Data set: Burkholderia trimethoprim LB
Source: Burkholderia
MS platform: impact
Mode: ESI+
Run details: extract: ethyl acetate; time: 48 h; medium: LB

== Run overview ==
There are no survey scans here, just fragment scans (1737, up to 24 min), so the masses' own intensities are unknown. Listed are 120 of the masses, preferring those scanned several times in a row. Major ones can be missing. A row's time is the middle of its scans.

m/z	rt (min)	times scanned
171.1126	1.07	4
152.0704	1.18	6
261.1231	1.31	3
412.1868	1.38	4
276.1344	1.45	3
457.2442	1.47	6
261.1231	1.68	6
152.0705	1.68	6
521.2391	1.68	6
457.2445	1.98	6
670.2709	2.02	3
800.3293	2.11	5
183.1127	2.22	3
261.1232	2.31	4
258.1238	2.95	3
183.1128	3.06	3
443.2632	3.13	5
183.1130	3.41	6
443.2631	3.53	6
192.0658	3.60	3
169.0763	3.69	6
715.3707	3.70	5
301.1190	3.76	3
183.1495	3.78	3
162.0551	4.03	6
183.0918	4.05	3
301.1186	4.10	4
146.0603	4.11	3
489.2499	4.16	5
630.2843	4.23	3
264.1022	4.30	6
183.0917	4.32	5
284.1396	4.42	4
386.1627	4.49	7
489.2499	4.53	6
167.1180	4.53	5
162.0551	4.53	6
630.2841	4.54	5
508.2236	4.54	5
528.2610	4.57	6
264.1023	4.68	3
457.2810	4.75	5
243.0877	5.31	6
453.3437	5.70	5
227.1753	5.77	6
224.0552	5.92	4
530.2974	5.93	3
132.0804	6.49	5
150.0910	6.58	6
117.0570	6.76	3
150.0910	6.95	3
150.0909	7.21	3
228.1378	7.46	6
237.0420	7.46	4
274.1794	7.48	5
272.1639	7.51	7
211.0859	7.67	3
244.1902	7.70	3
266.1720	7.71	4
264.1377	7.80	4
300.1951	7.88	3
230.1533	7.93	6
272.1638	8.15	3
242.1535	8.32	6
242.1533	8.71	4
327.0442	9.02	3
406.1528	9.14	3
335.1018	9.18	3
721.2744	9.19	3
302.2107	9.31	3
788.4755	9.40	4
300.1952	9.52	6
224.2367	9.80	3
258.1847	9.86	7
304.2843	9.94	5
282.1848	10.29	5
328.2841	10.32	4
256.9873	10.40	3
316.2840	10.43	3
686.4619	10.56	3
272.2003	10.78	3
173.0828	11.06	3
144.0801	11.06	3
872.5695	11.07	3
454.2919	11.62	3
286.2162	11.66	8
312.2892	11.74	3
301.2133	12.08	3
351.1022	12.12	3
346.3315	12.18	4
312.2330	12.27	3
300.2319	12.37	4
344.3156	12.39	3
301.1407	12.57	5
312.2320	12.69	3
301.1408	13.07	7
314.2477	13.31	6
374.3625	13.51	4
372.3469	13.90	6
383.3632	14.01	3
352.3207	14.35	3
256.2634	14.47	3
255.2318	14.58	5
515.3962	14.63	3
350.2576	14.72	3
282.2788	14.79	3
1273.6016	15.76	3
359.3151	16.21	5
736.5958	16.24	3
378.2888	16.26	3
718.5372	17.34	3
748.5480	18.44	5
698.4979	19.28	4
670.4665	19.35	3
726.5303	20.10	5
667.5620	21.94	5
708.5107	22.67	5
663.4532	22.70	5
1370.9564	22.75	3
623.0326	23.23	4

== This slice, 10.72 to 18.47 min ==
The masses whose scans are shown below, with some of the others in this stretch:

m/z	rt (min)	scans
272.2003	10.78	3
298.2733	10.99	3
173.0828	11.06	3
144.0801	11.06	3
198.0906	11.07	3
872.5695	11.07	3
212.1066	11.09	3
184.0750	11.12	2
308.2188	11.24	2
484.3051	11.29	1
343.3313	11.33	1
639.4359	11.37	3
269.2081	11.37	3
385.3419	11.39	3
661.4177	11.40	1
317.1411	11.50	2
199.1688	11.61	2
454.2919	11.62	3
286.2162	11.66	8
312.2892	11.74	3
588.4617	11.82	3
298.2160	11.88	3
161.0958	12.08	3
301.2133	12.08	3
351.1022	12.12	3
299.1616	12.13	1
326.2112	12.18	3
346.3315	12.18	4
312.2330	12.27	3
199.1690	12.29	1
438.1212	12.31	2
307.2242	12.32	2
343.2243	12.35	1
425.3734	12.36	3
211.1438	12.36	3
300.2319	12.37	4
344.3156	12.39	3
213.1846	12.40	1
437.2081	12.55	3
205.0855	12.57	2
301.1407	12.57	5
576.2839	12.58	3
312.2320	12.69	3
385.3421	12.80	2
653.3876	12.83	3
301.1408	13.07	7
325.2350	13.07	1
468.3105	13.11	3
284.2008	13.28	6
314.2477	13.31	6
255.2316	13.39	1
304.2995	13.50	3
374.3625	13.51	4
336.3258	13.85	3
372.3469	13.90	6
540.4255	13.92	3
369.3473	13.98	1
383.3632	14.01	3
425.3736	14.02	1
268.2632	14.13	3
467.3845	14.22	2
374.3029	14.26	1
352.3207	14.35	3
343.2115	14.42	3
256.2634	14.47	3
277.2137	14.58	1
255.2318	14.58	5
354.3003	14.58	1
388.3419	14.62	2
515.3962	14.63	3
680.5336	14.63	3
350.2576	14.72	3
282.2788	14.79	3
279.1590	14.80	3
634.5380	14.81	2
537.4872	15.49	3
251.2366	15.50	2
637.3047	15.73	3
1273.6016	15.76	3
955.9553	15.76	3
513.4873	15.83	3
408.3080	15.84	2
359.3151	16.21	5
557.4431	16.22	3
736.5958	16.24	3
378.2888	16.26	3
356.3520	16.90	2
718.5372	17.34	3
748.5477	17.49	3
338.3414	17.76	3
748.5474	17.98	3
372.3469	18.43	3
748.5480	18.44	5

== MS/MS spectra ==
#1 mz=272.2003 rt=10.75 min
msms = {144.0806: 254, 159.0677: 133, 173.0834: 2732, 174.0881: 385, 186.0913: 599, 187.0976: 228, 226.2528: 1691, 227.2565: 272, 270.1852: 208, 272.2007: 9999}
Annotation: [M+H]+ of C18H25NO; a weak lead is 3-methyl-2-octyl-1H-quinolin-4-one, CCCCCCCCc1[nH]c2ccccc2c(=O)c1C or something close to it. Likely class: Quinolines and derivatives.
Possible structures for C18H25NO [M+H]+ (probability): 42% 3-methyl-2-octyl-1H-quinolin-4-one, CCCCCCCCc1[nH]c2ccccc2c(=O)c1C; 6% 3-methyl-2-(3-methylheptyl)-1H-quinolin-4-one, CCCCC(C)CCc1[nH]c2ccccc2c(=O)c1C; 4% 2-methyl-3-octyl-1H-quinolin-4-one, CCCCCCCCc1c(C)[nH]c2ccccc2c1=O; 4% 1-methyl-2-octylquinolin-4-one, CCCCCCCCc1cc(=O)c2ccccc2n1C; 44% not listed
Fragment ions: m/z 144.0806 C10H10N+ loss of C8H16O; m/z 173.0834 C11H11NO+•; m/z 186.0913 C12H12NO+ loss of C6H14; m/z 272.2007 C18H26NO+ precursor

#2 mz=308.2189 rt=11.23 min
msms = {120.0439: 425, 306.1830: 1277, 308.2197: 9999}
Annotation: Ion formula C16H31NNaO3+; adduct and structure open. This ion alone may not settle the call.

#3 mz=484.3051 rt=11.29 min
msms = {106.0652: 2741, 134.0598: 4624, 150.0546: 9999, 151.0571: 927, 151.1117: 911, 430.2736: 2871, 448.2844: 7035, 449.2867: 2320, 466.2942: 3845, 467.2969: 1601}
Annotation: Ion formula C29H42NO5+; adduct and structure open.
Fragment ions: m/z 106.0652 C7H8N+; m/z 134.0598 C8H8NO+; m/z 150.0546 C8H8NO2+; m/z 151.1117 C10H15O+; m/z 430.2736 C29H36NO2+ loss of 3 H2O; m/z 448.2844 C29H38NO3+ loss of 2 H2O; m/z 466.2942 C29H40NO4+ loss of H2O

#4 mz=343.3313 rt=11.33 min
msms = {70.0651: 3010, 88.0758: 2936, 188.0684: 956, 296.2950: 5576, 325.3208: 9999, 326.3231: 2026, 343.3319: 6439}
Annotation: C20H43N2O2+; most likely C20H42N2O2 as [M+H]+. No structure assigned.
Fragment ions: m/z 70.0651 C4H8N+; m/z 88.0758 C4H10NO+; m/z 296.2950 C19H38NO+ loss of CH5NO; m/z 325.3208 C20H41N2O+ loss of H2O; m/z 343.3319 C20H43N2O2+ precursor

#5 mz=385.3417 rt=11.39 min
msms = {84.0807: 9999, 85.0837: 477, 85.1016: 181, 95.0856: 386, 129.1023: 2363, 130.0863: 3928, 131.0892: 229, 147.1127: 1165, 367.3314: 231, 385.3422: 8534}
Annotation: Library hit: Lys-C16:0; C22H44N2O3; [M+H]+; CCCCCCCCCCCCCCCC(=O)NC(CCCCN)C(=O)O. Could also be CCCCCCCCCCCCCCCC(=O)NCCCCC(N)C(=O)O. Compound class: Carboxylic acids and derivatives.
Fragment ions: m/z 84.0807 C5H10N+; m/z 85.1016 C6H13+; m/z 95.0856 C7H11+; m/z 129.1023 C6H13N2O+; m/z 130.0863 C6H12NO2+; m/z 147.1127 C6H15N2O2+; m/z 367.3314 C22H43N2O2+ loss of H2O; m/z 385.3422 C22H45N2O3+ precursor

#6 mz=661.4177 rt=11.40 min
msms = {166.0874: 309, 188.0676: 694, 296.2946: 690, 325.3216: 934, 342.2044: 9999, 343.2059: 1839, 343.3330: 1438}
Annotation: Ion formula C38H58N2NaO6+; adduct and structure open. Likely class: Carboxylic acids and derivatives.
Fragment ions: m/z 188.0676 C9H11NNaO2+; m/z 296.2946 C19H38NO+; m/z 325.3216 C20H41N2O+; m/z 342.2044 C19H29NNaO3+

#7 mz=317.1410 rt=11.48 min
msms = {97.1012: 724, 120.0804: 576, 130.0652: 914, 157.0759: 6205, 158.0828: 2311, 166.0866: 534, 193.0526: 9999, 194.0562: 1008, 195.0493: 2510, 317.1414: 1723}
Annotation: C18H22ClN2O+; most likely C18H21ClN2O as [M+H]+. No structure assigned.
Possible structures for C18H21ClN2O [M+H]+ (probability): 14% Cc1cc(Cl)c(NC(=O)CC2CCCCC2)c2cccnc12 (in silico); 86% not listed
Fragment ions: m/z 97.1012 C7H13+; m/z 120.0804 C8H10N+ loss of C10H12ClNO; m/z 130.0652 C9H8N+ loss of C9H14ClNO; m/z 157.0759 C10H9N2+ loss of C8H13ClO; m/z 193.0526 C10H10ClN2+ loss of C8H12O; m/z 317.1414 C18H22ClN2O+ precursor

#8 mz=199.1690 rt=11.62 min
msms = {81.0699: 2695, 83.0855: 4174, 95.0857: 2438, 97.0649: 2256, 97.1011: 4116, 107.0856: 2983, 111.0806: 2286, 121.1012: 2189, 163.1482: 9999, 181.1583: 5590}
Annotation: Ion formula C12H23O2+; adduct and structure open. Likely class: Lactones.
Fragment ions: m/z 81.0699 C6H9+ loss of C6H14O2; m/z 83.0855 C6H11+ loss of C6H12O2; m/z 95.0857 C7H11+ loss of C5H12O2; m/z 97.0649 C6H9O+ loss of C6H14O; m/z 97.1011 C7H13+ loss of C5H10O2; m/z 107.0856 C8H11+; m/z 111.0806 C7H11O+ loss of C5H12O; m/z 121.1012 C9H13+; m/z 163.1482 C12H19+ loss of 2 H2O; m/z 181.1583 C12H21O+ loss of H2O

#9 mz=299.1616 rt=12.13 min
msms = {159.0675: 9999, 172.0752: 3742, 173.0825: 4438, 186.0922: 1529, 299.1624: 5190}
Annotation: Ion formula C17H24NaO3+; adduct and structure open. This ion alone may not settle the call. Some main peaks are unassigned, so the spectrum may be mixed.

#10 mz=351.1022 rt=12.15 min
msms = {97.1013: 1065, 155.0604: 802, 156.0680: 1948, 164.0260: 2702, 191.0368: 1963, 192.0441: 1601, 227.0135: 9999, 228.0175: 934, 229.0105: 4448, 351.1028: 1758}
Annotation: Best ion formula, uncertain: C18H21Cl2N2O+.
Fragment ions: m/z 97.1013 C7H13+; m/z 155.0604 C10H7N2+ loss of C8H14Cl2O; m/z 156.0680 C10H8N2+•; m/z 164.0260 C9H7ClN+ loss of C9H14ClNO; m/z 191.0368 C10H8ClN2+ loss of C8H13ClO; m/z 227.0135 C10H9Cl2N2+ loss of C8H12O; m/z 351.1028 C18H21Cl2N2O+ precursor

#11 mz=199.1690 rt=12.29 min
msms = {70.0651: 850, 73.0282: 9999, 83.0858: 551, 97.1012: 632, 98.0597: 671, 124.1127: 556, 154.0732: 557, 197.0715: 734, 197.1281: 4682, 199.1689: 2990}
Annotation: Probably FA 12:1, C12H22O2, as [M+H]+.
Fragment ions: m/z 73.0282 C3H5O2+ loss of C9H18; m/z 83.0858 C6H11+ loss of C6H12O2; m/z 97.1012 C7H13+ loss of C5H10O2; m/z 199.1689 C12H23O2+ precursor

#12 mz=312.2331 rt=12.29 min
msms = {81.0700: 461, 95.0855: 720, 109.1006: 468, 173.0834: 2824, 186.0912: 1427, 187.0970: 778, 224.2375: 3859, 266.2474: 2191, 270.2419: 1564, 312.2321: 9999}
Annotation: C21H30NO+; most likely C21H29NO as [M+H]+. No structure assigned.

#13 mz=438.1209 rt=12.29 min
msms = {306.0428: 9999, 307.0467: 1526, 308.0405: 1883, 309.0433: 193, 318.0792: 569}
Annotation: Candidate ion formulas, none certain: C20H24NO8S+ 0.80. Under C20H24NO8S+: peaks explained: 318.0792 C16H16NO4S+, 308.0405 C13H10NO8+, 306.0428 C14H12NO5S+. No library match.

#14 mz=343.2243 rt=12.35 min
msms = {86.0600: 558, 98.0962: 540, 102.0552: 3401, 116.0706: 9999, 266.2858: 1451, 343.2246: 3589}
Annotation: Ion formula C20H32NaO3+; adduct and structure open. This scan alone may not settle the call. Some main peaks are unassigned, so the spectrum may be mixed.

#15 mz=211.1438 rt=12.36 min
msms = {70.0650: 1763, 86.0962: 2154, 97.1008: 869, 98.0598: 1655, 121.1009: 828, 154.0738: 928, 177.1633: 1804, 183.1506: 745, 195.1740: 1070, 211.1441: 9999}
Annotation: [M+H]+ of C11H18N2O2; probably Cyclo(proline-leucine), CC(C)CC1NC(=O)C2CCCN2C1=O or a near isomer.
Fragment ions: m/z 70.0650 C4H8N+ loss of C7H11NO2; m/z 86.0962 C5H12N+ loss of C6H7NO2; m/z 97.1008 C7H13+ loss of C4H6N2O2; m/z 98.0598 C5H8NO+ loss of C6H11NO; m/z 121.1009 C9H13+ loss of C2H6N2O2; m/z 154.0738 C7H10N2O2+•; m/z 211.1441 C11H19N2O2+ precursor

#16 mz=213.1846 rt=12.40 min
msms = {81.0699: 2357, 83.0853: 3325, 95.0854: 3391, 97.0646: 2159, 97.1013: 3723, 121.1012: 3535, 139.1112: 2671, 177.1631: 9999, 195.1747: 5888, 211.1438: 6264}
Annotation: Mass differences fit H2O to 195.1747, 2 H2O to 177.1631. Low-mass fragments fit 97.1013 C7H13+, 97.0646 C6H9O+, 95.0854 C7H11+, 83.0853 C6H11+, 81.0699 C6H9+. No formula scored well. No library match.

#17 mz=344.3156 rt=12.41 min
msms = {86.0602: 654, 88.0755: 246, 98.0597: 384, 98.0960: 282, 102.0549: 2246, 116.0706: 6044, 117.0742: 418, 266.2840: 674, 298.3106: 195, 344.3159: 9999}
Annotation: [M+H]+ of C20H41NO3; probably CCCCCCCCCCCCCCCCNC(C(=O)O)C(C)O or a near isomer. Likely class: Carboxylic acids and derivatives.
Fragment ions: m/z 86.0602 C4H8NO+; m/z 88.0755 C4H10NO+; m/z 98.0597 C5H8NO+; m/z 98.0960 C6H12N+; m/z 102.0549 C4H8NO2+; m/z 116.0706 C5H10NO2+; m/z 266.2840 C18H36N+ loss of C2H6O3; m/z 344.3159 C20H42NO3+ precursor

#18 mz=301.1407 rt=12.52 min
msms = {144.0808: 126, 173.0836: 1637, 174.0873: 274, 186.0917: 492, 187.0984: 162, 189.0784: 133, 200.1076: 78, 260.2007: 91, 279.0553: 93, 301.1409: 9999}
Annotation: Low-mass fragments fit 144.0808 C10H10N+. No formula scored well. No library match.

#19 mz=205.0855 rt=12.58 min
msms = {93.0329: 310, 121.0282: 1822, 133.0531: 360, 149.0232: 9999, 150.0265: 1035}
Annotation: Likely Monobutyl phthalate, CCCCOC(=O)c1ccccc1C(=O)O (C12H14O4, [M+H-H2O]+). Likely class: Benzene and substituted derivatives.
Possible structures for C12H14O4 [M+H-H2O]+ (probability): 76% Monobutyl phthalate, CCCCOC(=O)c1ccccc1C(=O)O; 24% not listed
Fragment ions: m/z 121.0282 C7H5O2+ (*c1ccccc1C(=O)O); m/z 149.0232 C8H5O3+ (*C(=O)c1ccccc1C(=O)O)

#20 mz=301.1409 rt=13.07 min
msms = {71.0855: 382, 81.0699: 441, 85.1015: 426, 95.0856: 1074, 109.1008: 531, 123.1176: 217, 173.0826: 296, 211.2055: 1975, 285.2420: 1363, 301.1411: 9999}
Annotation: Best ion formula, uncertain: C16H22NaO4+.

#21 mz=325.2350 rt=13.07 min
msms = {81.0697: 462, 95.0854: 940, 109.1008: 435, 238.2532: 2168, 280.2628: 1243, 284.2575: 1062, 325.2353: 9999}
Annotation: Ion formula C17H34NaO4+; adduct and structure open. This ion alone may not settle the call.

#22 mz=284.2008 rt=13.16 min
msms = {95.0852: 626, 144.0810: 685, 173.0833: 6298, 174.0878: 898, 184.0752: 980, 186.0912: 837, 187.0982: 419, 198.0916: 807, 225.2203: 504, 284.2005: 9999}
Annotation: [M+H]+ of C19H25NO; best candidate, uncertain: 3-methyl-2-[(E)-non-2-enyl]-1H-quinolin-4-one, CCCCCCC=CCc1[nH]c2ccccc2c(=O)c1C.
Possible structures for C19H25NO [M+H]+ (probability): 61% 3-methyl-2-[(E)-non-2-enyl]-1H-quinolin-4-one, CCCCCCC=CCc1[nH]c2ccccc2c(=O)c1C; 6% 2-methyl-3-[(Z)-non-2-enyl]-1H-quinolin-4-one, CCCCCCC=CCc1c(C)[nH]c2ccccc2c1=O; 33% not listed
Fragment ions: m/z 95.0852 C7H11+ loss of C12H15NO; m/z 144.0810 C10H10N+ loss of C9H16O; m/z 173.0833 C11H11NO+•; m/z 184.0752 C12H10NO+ loss of C7H16; m/z 186.0912 C12H12NO+ loss of C7H14; m/z 198.0916 C13H12NO+ loss of C6H14; m/z 284.2005 C19H26NO+ precursor

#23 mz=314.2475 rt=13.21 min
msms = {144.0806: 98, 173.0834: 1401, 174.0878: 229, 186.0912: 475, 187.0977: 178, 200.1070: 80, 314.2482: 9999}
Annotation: [M+H]+ of C21H31NO; a weak lead is 3-methyl-2-undecyl-1H-quinolin-4-one, CCCCCCCCCCCc1[nH]c2ccccc2c(=O)c1C or something close to it. Likely class: Quinolines and derivatives.
Fragment ions: m/z 144.0806 C10H10N+ loss of C11H22O; m/z 173.0834 C11H11NO+•; m/z 186.0912 C12H12NO+ loss of C9H20; m/z 200.1070 C13H14NO+ loss of C8H18; m/z 314.2482 C21H32NO+ precursor

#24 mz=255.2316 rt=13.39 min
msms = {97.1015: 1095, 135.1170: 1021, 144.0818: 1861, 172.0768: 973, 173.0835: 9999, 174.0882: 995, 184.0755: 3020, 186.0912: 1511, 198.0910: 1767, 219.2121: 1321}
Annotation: Low-mass fragments fit 97.1015 C7H13+. No formula scored well. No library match.

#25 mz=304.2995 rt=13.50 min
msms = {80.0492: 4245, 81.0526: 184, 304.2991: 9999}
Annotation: Cetylpyridinium, CCCCCCCCCCCCCCCC[n+]1ccccc1 or a close isomer (C21H38N, [M]+).
Fragment ions: m/z 80.0492 C5H6N+; m/z 304.2991 C21H38N+ precursor

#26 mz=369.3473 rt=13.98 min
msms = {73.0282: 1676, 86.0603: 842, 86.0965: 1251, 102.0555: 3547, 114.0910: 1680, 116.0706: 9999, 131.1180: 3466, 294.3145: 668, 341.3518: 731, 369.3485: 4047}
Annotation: C22H45N2O2+; most likely C22H44N2O2 as [M+H]+. No structure assigned.
Possible structures for C22H44N2O2 [M+H]+ (probability): 8% N-[(2S)-1-amino-4-methyl-1-oxopentan-2-yl]hexadecanamide, CCCCCCCCCCCCCCCC(=O)NC(CC(C)C)C(N)=O; 7% CCCCCCCCCCCCCCCC(=O)NCCCCCNC=O (in silico); 85% not listed
Fragment ions: m/z 73.0282 C3H5O2+; m/z 86.0603 C4H8NO+; m/z 86.0965 C5H12N+; m/z 102.0555 C4H8NO2+; m/z 114.0910 C6H12NO+; m/z 116.0706 C5H10NO2+; m/z 131.1180 C6H15N2O+; m/z 294.3145 C20H40N+ loss of C2H5NO2; m/z 341.3518 C21H45N2O+ loss of CO; m/z 369.3485 C22H45N2O2+ precursor

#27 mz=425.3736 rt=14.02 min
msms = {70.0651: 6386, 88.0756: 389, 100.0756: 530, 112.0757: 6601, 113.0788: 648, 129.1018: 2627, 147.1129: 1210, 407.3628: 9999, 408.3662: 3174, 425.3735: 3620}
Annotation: C25H49N2O3+; most likely C25H48N2O3 as [M+H]+. No structure assigned.
Fragment ions: m/z 70.0651 C4H8N+; m/z 100.0756 C5H10NO+; m/z 112.0757 C6H10NO+; m/z 129.1018 C6H13N2O+; m/z 147.1129 C6H15N2O2+; m/z 407.3628 C25H47N2O2+ loss of H2O; m/z 425.3735 C25H49N2O3+ precursor

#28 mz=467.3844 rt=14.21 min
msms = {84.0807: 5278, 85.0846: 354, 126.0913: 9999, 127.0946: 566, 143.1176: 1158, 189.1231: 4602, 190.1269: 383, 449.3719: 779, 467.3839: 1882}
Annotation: C27H51N2O4+; most likely C27H50N2O4 as [M+H]+. No structure assigned. Likely class: Carboxylic acids and derivatives.
Fragment ions: m/z 84.0807 C5H10N+; m/z 126.0913 C7H12NO+; m/z 143.1176 C7H15N2O+; m/z 189.1231 C8H17N2O3+; m/z 449.3719 C27H49N2O3+ loss of H2O; m/z 467.3839 C27H51N2O4+ precursor

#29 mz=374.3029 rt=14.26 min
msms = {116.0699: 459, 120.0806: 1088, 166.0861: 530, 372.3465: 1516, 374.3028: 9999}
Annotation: Ion formula C22H41NNaO2+; adduct and structure open. This ion alone may not settle the call.

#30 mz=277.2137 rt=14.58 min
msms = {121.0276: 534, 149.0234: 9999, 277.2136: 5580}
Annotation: Best ion formula, uncertain: C16H30NaO2+. This ion alone may not settle the call. Some main peaks are unassigned, so the spectrum may be mixed.

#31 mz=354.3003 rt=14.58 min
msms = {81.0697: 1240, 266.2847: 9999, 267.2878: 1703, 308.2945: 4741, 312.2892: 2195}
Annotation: C21H40NO3+; most likely C21H39NO3 as [M+H]+. No structure assigned. Likely class: Carboxylic acids and derivatives.
Possible structures for C21H39NO3 [M+H]+ (probability): 16% CCCCCCCCC=CCCCCCCCC(NC(C)=O)C(=O)O (in silico); 84% not listed
Fragment ions: m/z 81.0697 C6H9+; m/z 266.2847 C18H36N+ loss of C3H4O3; m/z 308.2945 C20H38NO+ loss of CH2O2; m/z 312.2892 C19H38NO2+ loss of C2H2O

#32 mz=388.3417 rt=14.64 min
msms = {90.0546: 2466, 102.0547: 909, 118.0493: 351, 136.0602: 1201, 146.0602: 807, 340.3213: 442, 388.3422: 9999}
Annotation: Ion formula C22H46NO4+; adduct and structure open. Likely class: Carboxylic acids and derivatives.
Fragment ions: m/z 90.0546 C3H8NO2+; m/z 102.0547 C4H8NO2+; m/z 118.0493 C4H8NO3+; m/z 136.0602 C4H10NO4+; m/z 340.3213 C21H42NO2+ loss of CH4O2; m/z 388.3422 C22H46NO4+ precursor

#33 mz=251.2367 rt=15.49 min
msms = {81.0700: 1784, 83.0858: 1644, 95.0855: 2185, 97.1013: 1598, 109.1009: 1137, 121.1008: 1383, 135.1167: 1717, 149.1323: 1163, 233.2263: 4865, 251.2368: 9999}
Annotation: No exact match. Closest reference: FA 18:1 ([M+H-H2O]+ 265.2526), shifted by -14.0157 (-CH2). Ion formula C17H31O+. The scaffold is a hypothesis.
Fragment ions: m/z 81.0700 C6H9+ loss of C11H22O; m/z 83.0858 C6H11+ loss of C11H20O; m/z 95.0855 C7H11+ loss of C10H20O; m/z 97.1013 C7H13+ loss of C10H18O; m/z 109.1009 C8H13+ loss of C9H18O; m/z 121.1008 C9H13+ loss of C8H18O; m/z 135.1167 C10H15+ loss of C7H16O; m/z 149.1323 C11H17+ loss of C6H14O; m/z 233.2263 C17H29+ loss of H2O; m/z 251.2368 C17H31O+ precursor

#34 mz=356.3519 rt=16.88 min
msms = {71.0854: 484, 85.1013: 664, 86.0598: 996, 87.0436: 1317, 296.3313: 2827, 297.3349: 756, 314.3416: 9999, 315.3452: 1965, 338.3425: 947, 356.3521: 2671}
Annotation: C22H46NO2+; most likely C22H45NO2 as [M+H]+. No structure assigned.
Possible structures for C22H45NO2 [M+H]+ (probability): 17% CCCCCCCCCCCCCCCCCCN(CCO)C(C)=O (in silico); 3% N-[11-(hydroxymethyl)octadecyl]-N-methylacetamide, CCCCCCCC(CO)CCCCCCCCCCN(C)C(C)=O; 80% not listed
Fragment ions: m/z 71.0854 C5H11+; m/z 85.1013 C6H13+; m/z 86.0598 C4H8NO+; m/z 87.0436 C4H7O2+; m/z 296.3313 C20H42N+ loss of C2H4O2; m/z 314.3416 C20H44NO+ loss of C2H2O; m/z 338.3425 C22H44NO+ loss of H2O; m/z 356.3521 C22H46NO2+ precursor

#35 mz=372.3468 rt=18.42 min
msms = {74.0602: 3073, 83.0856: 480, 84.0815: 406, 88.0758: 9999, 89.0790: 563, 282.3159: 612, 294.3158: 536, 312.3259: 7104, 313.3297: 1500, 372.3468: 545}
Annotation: C22H46NO3+; most likely C22H45NO3 as [M+H]+. No structure assigned.
Fragment ions: m/z 74.0602 C3H8NO+; m/z 83.0856 C6H11+; m/z 84.0815 C5H10N+; m/z 88.0758 C4H10NO+; m/z 282.3159 C19H40N+ loss of C3H6O3; m/z 294.3158 C20H40N+ loss of C2H6O3; m/z 312.3259 C20H42NO+ loss of C2H4O2; m/z 372.3468 C22H46NO3+ precursor

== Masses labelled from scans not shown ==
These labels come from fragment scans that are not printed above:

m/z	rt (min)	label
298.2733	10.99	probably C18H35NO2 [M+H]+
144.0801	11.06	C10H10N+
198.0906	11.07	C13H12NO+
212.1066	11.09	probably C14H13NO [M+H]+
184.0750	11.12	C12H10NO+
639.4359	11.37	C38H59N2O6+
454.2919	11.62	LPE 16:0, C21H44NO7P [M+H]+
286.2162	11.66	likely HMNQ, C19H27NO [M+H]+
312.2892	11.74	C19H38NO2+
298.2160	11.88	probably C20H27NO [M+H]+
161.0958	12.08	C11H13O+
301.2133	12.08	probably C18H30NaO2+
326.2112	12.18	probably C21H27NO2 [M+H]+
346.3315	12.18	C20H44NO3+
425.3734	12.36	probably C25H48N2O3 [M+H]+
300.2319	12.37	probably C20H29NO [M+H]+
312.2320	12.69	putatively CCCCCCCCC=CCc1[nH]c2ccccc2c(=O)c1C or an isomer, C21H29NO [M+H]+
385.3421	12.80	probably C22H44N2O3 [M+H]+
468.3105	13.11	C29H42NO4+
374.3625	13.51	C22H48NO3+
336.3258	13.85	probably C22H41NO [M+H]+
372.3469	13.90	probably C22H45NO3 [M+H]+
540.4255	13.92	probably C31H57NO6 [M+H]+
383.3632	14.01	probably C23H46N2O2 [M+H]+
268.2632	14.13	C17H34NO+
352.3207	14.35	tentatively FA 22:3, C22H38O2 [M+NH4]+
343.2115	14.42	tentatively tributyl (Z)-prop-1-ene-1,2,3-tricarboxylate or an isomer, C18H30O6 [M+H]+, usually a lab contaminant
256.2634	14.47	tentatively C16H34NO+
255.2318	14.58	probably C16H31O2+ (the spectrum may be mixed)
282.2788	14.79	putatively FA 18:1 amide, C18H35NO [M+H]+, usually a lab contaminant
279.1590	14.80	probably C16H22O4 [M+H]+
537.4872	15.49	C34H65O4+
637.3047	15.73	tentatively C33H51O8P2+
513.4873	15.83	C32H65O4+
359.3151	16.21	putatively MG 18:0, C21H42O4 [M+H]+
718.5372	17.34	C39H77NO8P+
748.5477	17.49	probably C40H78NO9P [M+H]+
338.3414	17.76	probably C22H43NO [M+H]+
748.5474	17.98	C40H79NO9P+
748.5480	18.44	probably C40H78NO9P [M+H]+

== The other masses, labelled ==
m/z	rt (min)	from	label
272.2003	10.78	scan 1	tentatively 3-methyl-2-octyl-1H-quinolin-4-one or an isomer, C18H25NO [M+H]+
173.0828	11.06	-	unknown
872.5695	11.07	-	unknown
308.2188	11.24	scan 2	probably C16H31NNaO3+
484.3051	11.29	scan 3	C29H42NO5+
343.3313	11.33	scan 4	probably C20H42N2O2 [M+H]+
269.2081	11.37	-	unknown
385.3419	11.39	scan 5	putatively Lys-C16:0 or an isomer, C22H44N2O3 [M+H]+
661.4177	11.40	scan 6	C38H58N2NaO6+
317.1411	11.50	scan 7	probably C18H21ClN2O [M+H]+
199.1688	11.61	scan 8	C12H23O2+
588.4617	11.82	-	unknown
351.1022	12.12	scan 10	tentatively C18H21Cl2N2O+
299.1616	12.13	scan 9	probably C17H24NaO3+ (the spectrum may be mixed)
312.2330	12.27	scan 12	probably C21H29NO [M+H]+
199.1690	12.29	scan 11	likely FA 12:1, C12H22O2 [M+H]+
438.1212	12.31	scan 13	unknown
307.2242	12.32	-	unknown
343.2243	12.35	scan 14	probably C20H32NaO3+ (the spectrum may be mixed)
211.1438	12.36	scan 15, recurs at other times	likely Cyclo(proline-leucine) or an isomer, C11H18N2O2 [M+H]+ (perhaps background, or a peak's tail)
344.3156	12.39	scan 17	likely CCCCCCCCCCCCCCCCNC(C(=O)O)C(C)O or an isomer, C20H41NO3 [M+H]+
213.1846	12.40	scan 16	unknown
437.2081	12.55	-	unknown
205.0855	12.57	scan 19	likely Monobutyl phthalate, C12H14O4 [M+H-H2O]+, usually a lab contaminant
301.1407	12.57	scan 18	unknown
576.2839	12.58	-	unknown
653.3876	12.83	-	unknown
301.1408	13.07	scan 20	tentatively C16H22NaO4+
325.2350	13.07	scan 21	probably C17H34NaO4+
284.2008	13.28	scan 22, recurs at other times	tentatively 3-methyl-2-[(E)-non-2-enyl]-1H-quinolin-4-one, C19H25NO [M+H]+ (perhaps background, or a peak's tail)
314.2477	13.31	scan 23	tentatively 3-methyl-2-undecyl-1H-quinolin-4-one or an isomer, C21H31NO [M+H]+
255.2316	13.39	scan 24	unknown
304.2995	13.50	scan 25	Cetylpyridinium or an isomer, C21H38N [M]+, usually a lab contaminant
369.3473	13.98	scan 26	probably C22H44N2O2 [M+H]+
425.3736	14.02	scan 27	probably C25H48N2O3 [M+H]+
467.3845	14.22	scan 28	probably C27H50N2O4 [M+H]+
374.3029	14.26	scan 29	probably C22H41NNaO2+
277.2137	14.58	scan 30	tentatively C16H30NaO2+ (the spectrum may be mixed)
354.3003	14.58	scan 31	probably C21H39NO3 [M+H]+
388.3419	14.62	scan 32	C22H46NO4+
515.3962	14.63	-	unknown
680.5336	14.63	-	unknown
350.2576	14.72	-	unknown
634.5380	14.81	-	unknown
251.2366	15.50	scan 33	C17H31O+
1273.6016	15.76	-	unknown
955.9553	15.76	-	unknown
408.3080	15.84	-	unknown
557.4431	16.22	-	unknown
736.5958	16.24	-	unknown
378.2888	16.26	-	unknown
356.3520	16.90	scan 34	probably C22H45NO2 [M+H]+
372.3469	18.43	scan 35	probably C22H45NO3 [M+H]+